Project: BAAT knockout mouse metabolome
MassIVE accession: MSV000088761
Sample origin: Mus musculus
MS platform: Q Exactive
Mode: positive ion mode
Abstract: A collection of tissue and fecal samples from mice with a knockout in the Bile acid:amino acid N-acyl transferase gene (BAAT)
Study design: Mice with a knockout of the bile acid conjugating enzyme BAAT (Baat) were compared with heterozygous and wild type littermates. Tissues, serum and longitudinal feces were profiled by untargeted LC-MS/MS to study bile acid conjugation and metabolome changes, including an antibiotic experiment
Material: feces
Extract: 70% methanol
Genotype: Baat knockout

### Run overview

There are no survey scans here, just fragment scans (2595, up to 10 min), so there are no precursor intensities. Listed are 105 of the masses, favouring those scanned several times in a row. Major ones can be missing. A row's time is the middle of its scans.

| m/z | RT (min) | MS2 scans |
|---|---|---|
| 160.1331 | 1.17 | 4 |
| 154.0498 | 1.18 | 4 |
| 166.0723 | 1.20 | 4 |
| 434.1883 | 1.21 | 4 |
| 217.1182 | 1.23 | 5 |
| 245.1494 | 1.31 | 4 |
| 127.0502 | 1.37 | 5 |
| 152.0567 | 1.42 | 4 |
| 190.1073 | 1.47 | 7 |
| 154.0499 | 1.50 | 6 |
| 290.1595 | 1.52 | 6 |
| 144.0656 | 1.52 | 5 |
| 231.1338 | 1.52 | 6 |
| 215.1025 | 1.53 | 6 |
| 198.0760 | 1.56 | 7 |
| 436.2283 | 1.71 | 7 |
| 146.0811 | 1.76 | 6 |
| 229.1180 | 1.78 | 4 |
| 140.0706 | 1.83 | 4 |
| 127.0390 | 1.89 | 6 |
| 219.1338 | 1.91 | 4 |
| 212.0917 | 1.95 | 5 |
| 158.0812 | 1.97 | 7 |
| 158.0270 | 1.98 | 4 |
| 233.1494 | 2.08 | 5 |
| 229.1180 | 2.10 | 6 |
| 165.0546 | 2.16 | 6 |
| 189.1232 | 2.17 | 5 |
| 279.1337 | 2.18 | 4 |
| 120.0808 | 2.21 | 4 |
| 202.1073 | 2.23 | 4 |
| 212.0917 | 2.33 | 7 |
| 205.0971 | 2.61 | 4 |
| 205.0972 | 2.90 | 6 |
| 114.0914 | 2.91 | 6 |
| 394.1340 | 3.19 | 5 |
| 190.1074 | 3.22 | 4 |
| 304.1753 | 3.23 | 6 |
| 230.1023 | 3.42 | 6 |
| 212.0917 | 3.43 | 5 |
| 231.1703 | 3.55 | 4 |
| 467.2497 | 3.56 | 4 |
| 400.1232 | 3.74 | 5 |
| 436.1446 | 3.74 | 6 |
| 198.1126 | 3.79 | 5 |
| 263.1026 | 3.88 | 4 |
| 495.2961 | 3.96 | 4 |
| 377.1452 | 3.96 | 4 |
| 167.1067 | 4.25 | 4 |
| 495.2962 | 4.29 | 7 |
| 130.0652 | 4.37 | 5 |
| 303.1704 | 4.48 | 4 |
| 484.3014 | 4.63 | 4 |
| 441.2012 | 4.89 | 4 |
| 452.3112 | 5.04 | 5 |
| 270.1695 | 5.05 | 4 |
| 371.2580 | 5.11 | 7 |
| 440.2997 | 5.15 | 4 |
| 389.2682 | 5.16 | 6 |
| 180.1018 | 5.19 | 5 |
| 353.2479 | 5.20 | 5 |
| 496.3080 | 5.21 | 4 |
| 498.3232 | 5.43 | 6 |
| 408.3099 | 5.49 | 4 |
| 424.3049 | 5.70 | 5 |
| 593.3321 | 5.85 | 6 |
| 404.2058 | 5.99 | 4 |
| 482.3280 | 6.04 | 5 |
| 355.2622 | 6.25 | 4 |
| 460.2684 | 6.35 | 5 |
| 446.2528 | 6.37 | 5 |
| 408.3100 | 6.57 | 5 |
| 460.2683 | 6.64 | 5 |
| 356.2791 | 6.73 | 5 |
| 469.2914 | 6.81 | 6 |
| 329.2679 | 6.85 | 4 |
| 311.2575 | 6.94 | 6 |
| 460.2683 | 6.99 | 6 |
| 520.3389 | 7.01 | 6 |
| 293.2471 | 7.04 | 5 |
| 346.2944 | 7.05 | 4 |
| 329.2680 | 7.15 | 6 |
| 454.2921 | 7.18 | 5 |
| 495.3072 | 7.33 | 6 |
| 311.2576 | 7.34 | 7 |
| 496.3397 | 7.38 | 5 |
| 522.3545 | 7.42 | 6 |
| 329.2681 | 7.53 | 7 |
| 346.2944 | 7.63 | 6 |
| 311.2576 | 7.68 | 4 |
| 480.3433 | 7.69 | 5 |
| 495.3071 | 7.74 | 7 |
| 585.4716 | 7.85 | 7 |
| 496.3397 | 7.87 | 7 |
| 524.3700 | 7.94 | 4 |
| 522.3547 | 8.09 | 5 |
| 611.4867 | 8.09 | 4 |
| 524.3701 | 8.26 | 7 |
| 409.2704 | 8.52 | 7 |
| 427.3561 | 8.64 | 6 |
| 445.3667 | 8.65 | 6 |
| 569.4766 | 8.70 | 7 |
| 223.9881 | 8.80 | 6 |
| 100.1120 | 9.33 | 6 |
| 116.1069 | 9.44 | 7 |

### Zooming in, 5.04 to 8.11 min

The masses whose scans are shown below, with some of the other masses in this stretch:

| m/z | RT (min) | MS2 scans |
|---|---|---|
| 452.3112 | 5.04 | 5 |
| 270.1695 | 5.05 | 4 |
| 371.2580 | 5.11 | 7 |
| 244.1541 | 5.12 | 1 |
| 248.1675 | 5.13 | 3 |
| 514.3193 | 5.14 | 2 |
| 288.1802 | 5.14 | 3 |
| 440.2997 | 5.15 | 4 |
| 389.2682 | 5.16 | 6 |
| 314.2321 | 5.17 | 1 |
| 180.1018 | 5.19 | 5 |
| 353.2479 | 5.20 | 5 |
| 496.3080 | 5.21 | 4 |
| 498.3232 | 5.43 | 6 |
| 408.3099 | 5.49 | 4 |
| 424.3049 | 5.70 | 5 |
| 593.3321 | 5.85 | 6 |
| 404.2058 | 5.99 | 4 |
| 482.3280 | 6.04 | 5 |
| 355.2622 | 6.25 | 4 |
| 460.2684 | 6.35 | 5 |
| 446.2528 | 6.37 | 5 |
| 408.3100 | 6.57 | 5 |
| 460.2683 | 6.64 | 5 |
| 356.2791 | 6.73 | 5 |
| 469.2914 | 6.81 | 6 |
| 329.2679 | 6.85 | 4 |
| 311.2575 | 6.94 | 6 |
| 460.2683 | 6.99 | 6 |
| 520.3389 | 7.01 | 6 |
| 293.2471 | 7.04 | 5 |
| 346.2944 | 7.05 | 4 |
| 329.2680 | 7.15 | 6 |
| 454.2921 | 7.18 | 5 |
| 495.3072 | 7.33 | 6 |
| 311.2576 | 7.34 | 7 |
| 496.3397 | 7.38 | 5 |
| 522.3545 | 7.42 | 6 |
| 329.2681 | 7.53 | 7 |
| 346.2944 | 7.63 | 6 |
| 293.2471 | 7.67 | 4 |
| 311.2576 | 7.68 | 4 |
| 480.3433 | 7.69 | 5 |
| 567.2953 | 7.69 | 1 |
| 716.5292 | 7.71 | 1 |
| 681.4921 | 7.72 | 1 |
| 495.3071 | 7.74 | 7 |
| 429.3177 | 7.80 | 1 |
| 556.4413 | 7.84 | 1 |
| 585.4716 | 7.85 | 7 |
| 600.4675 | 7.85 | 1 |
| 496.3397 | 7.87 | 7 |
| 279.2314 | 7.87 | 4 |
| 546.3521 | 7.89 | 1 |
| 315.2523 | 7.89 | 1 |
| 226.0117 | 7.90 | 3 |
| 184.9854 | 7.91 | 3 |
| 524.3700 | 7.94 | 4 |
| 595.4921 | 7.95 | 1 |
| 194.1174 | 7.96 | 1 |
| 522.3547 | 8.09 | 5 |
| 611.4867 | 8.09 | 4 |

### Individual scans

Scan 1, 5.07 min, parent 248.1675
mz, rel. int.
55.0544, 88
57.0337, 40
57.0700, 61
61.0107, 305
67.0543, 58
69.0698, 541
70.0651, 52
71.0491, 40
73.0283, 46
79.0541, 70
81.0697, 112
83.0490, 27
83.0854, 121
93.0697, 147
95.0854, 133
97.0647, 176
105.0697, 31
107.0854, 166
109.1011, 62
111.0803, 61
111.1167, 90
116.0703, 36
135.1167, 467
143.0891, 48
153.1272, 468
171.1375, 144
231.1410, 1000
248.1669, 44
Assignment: The ion is C12H26NO2S+. (p = 0.98)

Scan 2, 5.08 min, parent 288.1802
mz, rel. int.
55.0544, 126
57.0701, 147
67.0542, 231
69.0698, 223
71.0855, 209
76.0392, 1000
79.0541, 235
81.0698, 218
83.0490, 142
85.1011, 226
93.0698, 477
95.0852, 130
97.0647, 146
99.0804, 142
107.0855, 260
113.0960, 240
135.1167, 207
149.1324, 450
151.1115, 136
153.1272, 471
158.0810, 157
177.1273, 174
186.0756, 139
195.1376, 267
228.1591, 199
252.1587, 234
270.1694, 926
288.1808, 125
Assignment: The ion is C14H26NO5+. (p = 1.00) Likely class: Carboxylic acids and derivatives.

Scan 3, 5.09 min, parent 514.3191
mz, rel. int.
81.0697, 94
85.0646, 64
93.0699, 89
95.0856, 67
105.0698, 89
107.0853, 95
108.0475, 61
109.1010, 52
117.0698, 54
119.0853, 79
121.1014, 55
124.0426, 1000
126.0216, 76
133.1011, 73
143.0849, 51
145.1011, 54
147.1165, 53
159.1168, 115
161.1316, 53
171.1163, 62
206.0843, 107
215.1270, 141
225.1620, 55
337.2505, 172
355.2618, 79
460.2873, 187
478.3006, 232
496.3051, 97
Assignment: Fragments: 460.2873 C27H42NO3S+, 215.1270 C11H19O4+, 206.0843 C8H16NO3S+, 159.1168 C12H15+, 124.0426 C3H10NO2S+, 107.0853 C8H11+. Likely formula C27H47NO6S ([M+H]+, ion C27H48NO6S+). (p = 0.93). Likely class: Steroids and steroid derivatives.
Possible structures for C27H47NO6S [M+H]+ (probability):
  CC(CCC(=O)NCCS(C)(=O)=O)C1CCC2C3C(O)CC4CC(O)CCC4(C)C3CC(O)C12C, p=0.45
  CC(CCC(=O)NCCS(C)(=O)=O)C1CCC2C3C(O)C(O)C4CC(O)CCC4(C)C3CCC12C (in silico), p=0.04
  something else, p=0.51

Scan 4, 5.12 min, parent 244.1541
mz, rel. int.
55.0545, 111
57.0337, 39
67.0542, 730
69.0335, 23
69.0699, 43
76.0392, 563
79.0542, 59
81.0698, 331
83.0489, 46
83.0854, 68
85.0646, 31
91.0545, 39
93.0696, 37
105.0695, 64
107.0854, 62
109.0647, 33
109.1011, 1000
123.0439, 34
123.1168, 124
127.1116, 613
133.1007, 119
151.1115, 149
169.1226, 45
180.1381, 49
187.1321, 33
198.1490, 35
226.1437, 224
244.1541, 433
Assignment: Peaks explained: 127.1116 C8H15O+, 109.1011 C8H13+, 76.0392 C2H6NO2+, 67.0542 C5H7+. The ion is C12H22NO4+. (p = 1.00) Likely class: Carboxylic acids and derivatives.

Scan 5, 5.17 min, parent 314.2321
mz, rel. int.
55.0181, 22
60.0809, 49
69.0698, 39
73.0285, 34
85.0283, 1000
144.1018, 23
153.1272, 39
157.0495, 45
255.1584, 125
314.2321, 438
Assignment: Lipid: CAR 10:1 (C17H31NO4, [M+H]+).

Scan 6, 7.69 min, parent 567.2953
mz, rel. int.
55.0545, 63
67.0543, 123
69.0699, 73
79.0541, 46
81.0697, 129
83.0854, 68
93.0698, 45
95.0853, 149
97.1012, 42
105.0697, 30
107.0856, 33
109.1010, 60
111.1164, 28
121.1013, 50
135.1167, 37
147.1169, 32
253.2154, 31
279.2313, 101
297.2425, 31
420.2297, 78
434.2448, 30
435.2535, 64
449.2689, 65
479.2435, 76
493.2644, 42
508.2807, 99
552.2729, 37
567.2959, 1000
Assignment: Mass differences fit C5H8O4 to 435.2535. Fragments with one fitting formula: 95.0853 C7H11+, 83.0854 C6H11+, 81.0697 C6H9+, 69.0699 C5H9+, 67.0543 C5H7+. Candidate ion formulas, none certain: C33H43O8+, score 0.74.

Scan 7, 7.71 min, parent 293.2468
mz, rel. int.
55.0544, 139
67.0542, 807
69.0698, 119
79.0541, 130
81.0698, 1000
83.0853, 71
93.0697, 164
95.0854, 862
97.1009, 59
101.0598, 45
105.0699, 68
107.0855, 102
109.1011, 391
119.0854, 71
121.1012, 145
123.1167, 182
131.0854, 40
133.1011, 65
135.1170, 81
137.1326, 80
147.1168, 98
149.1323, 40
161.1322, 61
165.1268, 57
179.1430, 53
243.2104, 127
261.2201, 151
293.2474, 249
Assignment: Mass differences fit CH4O to 261.2201. A weak lead: FA 18:3 methyl ester, C19H32O2, [M+H]+. (p = 0.59)

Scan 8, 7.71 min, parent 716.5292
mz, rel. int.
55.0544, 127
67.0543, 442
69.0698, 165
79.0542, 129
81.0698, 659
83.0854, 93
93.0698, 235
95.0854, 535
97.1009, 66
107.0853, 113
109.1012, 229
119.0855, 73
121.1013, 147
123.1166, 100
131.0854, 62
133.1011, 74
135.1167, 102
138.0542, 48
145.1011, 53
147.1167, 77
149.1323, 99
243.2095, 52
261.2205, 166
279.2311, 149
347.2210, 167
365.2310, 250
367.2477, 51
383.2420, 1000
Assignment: Fragment formulas: 383.2420 C21H35O6+, 95.0854 C7H11+, 81.0698 C6H9+. Tentative composition C39H74NO10+. (p = 0.69)

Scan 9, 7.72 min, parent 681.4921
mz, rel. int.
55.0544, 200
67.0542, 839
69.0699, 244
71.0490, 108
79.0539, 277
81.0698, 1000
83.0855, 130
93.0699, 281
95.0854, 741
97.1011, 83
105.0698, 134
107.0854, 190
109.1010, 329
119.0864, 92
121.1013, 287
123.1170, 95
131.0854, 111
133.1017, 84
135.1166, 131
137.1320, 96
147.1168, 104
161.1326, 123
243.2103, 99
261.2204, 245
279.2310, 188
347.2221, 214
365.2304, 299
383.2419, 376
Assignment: Fragments with one fitting formula: 121.1013 C9H13+, 109.1010 C8H13+, 95.0854 C7H11+, 81.0698 C6H9+, 67.0542 C5H7+. Candidate ion formulas, none certain: C39H69O9+, score 0.85. If right, neutral C39H68O9, [M+H]+.

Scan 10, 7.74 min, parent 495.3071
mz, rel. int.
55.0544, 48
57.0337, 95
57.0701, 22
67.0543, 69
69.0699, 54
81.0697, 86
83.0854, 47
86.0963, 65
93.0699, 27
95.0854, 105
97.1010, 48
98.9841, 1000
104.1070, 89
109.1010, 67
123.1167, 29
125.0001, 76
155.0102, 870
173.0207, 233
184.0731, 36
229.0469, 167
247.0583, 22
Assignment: Likely formula C24H47O8P ([M+H]+, ion C24H48O8P+). (p = 0.98) Likely class: Glycerophospholipids.

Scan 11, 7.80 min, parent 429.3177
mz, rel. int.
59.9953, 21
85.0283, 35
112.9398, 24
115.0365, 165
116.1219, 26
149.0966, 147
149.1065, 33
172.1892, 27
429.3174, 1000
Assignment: Tentative composition C22H46NaO6+. This scan alone may not settle the call. (p = 0.73)

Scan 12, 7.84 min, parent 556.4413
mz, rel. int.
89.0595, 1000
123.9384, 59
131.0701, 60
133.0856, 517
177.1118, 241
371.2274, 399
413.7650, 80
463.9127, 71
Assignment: [M+NH4]+ of C28H58O9; probably Octaethylene glycol monododecyl ether, CCCCCCCCCCCCOCCOCCOCCOCCOCCOCCOCCOCCO or a near isomer. (p = 0.74) Likely class: Organooxygen compounds.

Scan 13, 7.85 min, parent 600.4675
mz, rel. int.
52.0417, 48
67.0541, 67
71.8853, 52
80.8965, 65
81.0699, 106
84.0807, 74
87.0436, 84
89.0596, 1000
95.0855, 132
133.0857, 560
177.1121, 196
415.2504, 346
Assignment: Assigned product ions: 177.1121 C8H17O4+, 133.0857 C6H13O3+, 95.0855 C7H11+, 89.0596 C4H9O2+. [M+NH4]+ of C30H62O10; probably Polidocanol, CCCCCCCCCCCCOCCOCCOCCOCCOCCOCCOCCOCCOCCO or a near isomer. (p = 0.83) Likely class: Organooxygen compounds.

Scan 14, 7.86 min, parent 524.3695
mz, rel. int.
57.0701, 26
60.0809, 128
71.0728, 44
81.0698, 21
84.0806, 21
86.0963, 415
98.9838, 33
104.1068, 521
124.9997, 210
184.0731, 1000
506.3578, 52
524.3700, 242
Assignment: LPC 18:0, C26H54NO7P, [M+H]+; lysophosphatidylcholine by its class-specific fragments.

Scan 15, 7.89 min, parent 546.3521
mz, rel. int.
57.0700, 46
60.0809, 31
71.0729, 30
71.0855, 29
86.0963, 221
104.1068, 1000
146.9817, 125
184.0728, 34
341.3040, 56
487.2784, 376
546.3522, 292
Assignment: Elutes with scan 14, and together they fit one molecule, C26H54NO7P, as [M+H]+ there and [M+Na]+ here. So this ion is probably C26H54NNaO7P+.

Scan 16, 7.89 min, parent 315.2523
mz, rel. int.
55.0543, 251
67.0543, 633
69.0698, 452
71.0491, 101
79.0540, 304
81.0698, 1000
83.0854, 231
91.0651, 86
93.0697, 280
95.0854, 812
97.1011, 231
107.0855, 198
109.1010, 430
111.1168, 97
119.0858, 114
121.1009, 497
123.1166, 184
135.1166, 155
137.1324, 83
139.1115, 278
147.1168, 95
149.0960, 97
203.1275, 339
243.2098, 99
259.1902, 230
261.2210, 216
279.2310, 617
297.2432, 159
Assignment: Mass differences fit 2 H2O to 279.2310, 3 H2O to 261.2210, C4H8 to 259.1902. A weak lead: FA 18:1;O2, C18H34O4, [M+H]+. (p = 0.55)

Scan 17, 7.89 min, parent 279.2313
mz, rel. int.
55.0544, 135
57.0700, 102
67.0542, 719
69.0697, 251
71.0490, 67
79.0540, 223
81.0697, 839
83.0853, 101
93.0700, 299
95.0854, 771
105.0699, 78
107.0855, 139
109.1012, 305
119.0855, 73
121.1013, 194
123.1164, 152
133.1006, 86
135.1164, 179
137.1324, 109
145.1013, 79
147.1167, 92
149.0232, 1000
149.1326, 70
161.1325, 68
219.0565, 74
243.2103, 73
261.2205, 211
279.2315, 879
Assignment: Mass differences fit H2O to 261.2205. Assigned ions: 109.1012 C8H13+, 95.0854 C7H11+, 93.0700 C7H9+, 81.0697 C6H9+, 69.0697 C5H9+, 67.0542 C5H7+. The ion is C18H31O2+. (p = 1.00) Likely class: Fatty Acyls. May be an in-source fragment.

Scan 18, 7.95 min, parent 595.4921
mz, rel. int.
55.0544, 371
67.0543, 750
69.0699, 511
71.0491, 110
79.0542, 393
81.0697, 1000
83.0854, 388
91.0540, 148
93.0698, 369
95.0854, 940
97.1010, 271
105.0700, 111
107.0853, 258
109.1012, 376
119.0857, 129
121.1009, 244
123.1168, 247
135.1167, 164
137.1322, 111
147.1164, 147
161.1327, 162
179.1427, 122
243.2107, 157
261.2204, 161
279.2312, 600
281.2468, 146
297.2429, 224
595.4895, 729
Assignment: Tentative composition C36H67O6+.

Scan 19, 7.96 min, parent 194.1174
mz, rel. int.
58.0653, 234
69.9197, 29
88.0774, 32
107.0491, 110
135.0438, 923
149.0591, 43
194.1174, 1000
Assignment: Mass differences fit C3H9N to 135.0438. [M]+ of C11H16NO2; best candidate, uncertain: (4-carboxyphenyl)methyl-trimethylazanium, C[N+](C)(C)Cc1ccc(C(=O)O)cc1. (p = 0.58).
Possible structures for C11H16NO2 [M]+ (probability):
  (4-carboxyphenyl)methyl-trimethylazanium, C[N+](C)(C)Cc1ccc(C(=O)O)cc1, p=0.58
  (3-carboxyphenyl)methyl-trimethylazanium, C[N+](C)(C)Cc1cccc(C(=O)O)c1, p=0.06
  something else, p=0.36

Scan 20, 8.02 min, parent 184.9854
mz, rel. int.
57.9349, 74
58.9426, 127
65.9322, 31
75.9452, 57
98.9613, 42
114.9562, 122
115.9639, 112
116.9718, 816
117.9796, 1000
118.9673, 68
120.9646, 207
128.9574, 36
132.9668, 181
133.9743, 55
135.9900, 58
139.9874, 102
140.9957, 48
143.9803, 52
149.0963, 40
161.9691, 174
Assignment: Reads as inorganic or metal-containing ion. (p = 0.80)

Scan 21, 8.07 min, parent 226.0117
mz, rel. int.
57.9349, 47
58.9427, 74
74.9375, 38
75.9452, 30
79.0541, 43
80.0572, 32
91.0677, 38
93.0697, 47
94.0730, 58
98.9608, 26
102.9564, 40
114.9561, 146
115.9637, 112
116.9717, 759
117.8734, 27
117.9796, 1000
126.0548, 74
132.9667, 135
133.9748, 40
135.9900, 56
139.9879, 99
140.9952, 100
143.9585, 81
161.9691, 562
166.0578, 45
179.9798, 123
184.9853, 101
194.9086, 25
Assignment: Reads as inorganic or metal-containing ion. (p = 0.80)

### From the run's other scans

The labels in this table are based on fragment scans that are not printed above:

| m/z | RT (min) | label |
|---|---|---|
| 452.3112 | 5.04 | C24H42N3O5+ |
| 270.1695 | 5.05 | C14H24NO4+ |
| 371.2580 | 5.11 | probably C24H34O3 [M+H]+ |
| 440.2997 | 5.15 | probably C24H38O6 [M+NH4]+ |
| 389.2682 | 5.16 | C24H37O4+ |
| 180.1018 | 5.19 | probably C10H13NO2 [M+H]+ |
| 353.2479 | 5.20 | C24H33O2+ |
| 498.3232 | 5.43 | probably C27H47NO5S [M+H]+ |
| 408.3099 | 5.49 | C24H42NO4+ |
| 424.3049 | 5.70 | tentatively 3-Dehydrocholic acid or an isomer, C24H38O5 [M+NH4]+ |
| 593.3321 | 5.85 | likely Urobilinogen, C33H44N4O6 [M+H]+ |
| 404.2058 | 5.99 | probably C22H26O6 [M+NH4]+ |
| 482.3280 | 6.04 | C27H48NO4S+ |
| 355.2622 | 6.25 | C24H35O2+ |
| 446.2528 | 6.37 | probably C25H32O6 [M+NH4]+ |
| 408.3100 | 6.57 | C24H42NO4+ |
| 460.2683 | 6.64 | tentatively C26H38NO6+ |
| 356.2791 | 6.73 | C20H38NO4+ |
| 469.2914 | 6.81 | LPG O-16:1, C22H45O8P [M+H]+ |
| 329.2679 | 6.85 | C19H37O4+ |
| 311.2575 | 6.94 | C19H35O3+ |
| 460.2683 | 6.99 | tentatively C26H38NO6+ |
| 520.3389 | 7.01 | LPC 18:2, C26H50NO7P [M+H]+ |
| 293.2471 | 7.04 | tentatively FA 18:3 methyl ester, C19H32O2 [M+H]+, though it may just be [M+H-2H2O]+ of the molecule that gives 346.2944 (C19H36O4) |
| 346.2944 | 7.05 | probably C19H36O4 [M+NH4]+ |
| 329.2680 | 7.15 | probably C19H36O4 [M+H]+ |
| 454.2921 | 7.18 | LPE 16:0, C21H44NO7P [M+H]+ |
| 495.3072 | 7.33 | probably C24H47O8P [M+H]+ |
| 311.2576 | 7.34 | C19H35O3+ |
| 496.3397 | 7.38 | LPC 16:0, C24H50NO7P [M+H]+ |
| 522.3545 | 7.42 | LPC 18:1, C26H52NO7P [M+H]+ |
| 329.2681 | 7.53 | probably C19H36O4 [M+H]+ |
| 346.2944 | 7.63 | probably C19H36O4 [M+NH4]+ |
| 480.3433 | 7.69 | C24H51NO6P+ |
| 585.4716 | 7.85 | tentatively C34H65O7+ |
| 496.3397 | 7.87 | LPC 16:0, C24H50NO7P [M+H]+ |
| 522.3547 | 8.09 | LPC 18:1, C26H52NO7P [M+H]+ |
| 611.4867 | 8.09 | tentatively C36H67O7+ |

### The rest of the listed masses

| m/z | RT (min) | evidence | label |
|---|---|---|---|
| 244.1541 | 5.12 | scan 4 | C12H22NO4+ |
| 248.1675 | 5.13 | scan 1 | C12H26NO2S+ |
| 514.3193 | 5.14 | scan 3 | probably C27H47NO6S [M+H]+ |
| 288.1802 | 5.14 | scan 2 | C14H26NO5+ |
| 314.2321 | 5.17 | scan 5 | CAR 10:1, C17H31NO4 [M+H]+ |
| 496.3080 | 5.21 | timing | probably [M+H-H2O]+ of the molecule that gives 514.3193 (C27H47NO6S) |
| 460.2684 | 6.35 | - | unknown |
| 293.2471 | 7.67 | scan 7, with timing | tentatively FA 18:3 methyl ester, C19H32O2 [M+H]+, though it may just be [M+H-2H2O]+ of the molecule that gives 346.2944 (C19H36O4) |
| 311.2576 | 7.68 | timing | probably [M+H-H2O]+ of the molecule that gives 346.2944 (C19H36O4) |
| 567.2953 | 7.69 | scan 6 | unknown |
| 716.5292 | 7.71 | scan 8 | tentatively C39H74NO10+ |
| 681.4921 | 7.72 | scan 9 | unknown |
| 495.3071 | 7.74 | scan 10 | probably C24H47O8P [M+H]+ |
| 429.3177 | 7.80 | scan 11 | tentatively C22H46NaO6+ |
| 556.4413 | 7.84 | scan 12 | likely Octaethylene glycol monododecyl ether or an isomer, C28H58O9 [M+NH4]+, usually a lab contaminant |
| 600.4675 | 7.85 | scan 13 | likely Polidocanol or an isomer, C30H62O10 [M+NH4]+, usually a lab contaminant |
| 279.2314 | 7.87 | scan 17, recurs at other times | C18H31O2+ (perhaps background, or a peak's tail) |
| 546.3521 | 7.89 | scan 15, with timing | probably [M+Na]+ of the molecule that gives 524.3700 (LPC 18:0) |
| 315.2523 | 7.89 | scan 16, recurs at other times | tentatively FA 18:1;O2, C18H34O4 [M+H]+ (perhaps background, or a peak's tail) |
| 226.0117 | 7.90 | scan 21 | probably an inorganic or metal-containing ion |
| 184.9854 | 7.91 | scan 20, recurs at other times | probably an inorganic or metal-containing ion (perhaps background, or a peak's tail) |
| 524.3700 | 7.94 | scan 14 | LPC 18:0, C26H54NO7P [M+H]+ |
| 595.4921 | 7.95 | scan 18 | tentatively C36H67O6+ |
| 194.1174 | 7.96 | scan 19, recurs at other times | tentatively (4-carboxyphenyl)methyl-trimethylazanium, C11H16NO2 [M]+, usually a lab contaminant (perhaps background, or a peak's tail) |

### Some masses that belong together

- At 5.14 min, 2 masses probably come from one molecule, C27H47NO6S: 514.3193 [M+H]+ and 496.3080 [M+H-H2O]+.
- At 7.63 min, 2 masses probably come from one molecule, C19H36O4: 346.2944 [M+NH4]+ and 311.2576 [M+H-H2O]+.
- At 7.94 min, 2 masses probably come from one molecule, LPC 18:0 (C26H54NO7P): 524.3700 [M+H]+ and 546.3521 [M+Na]+.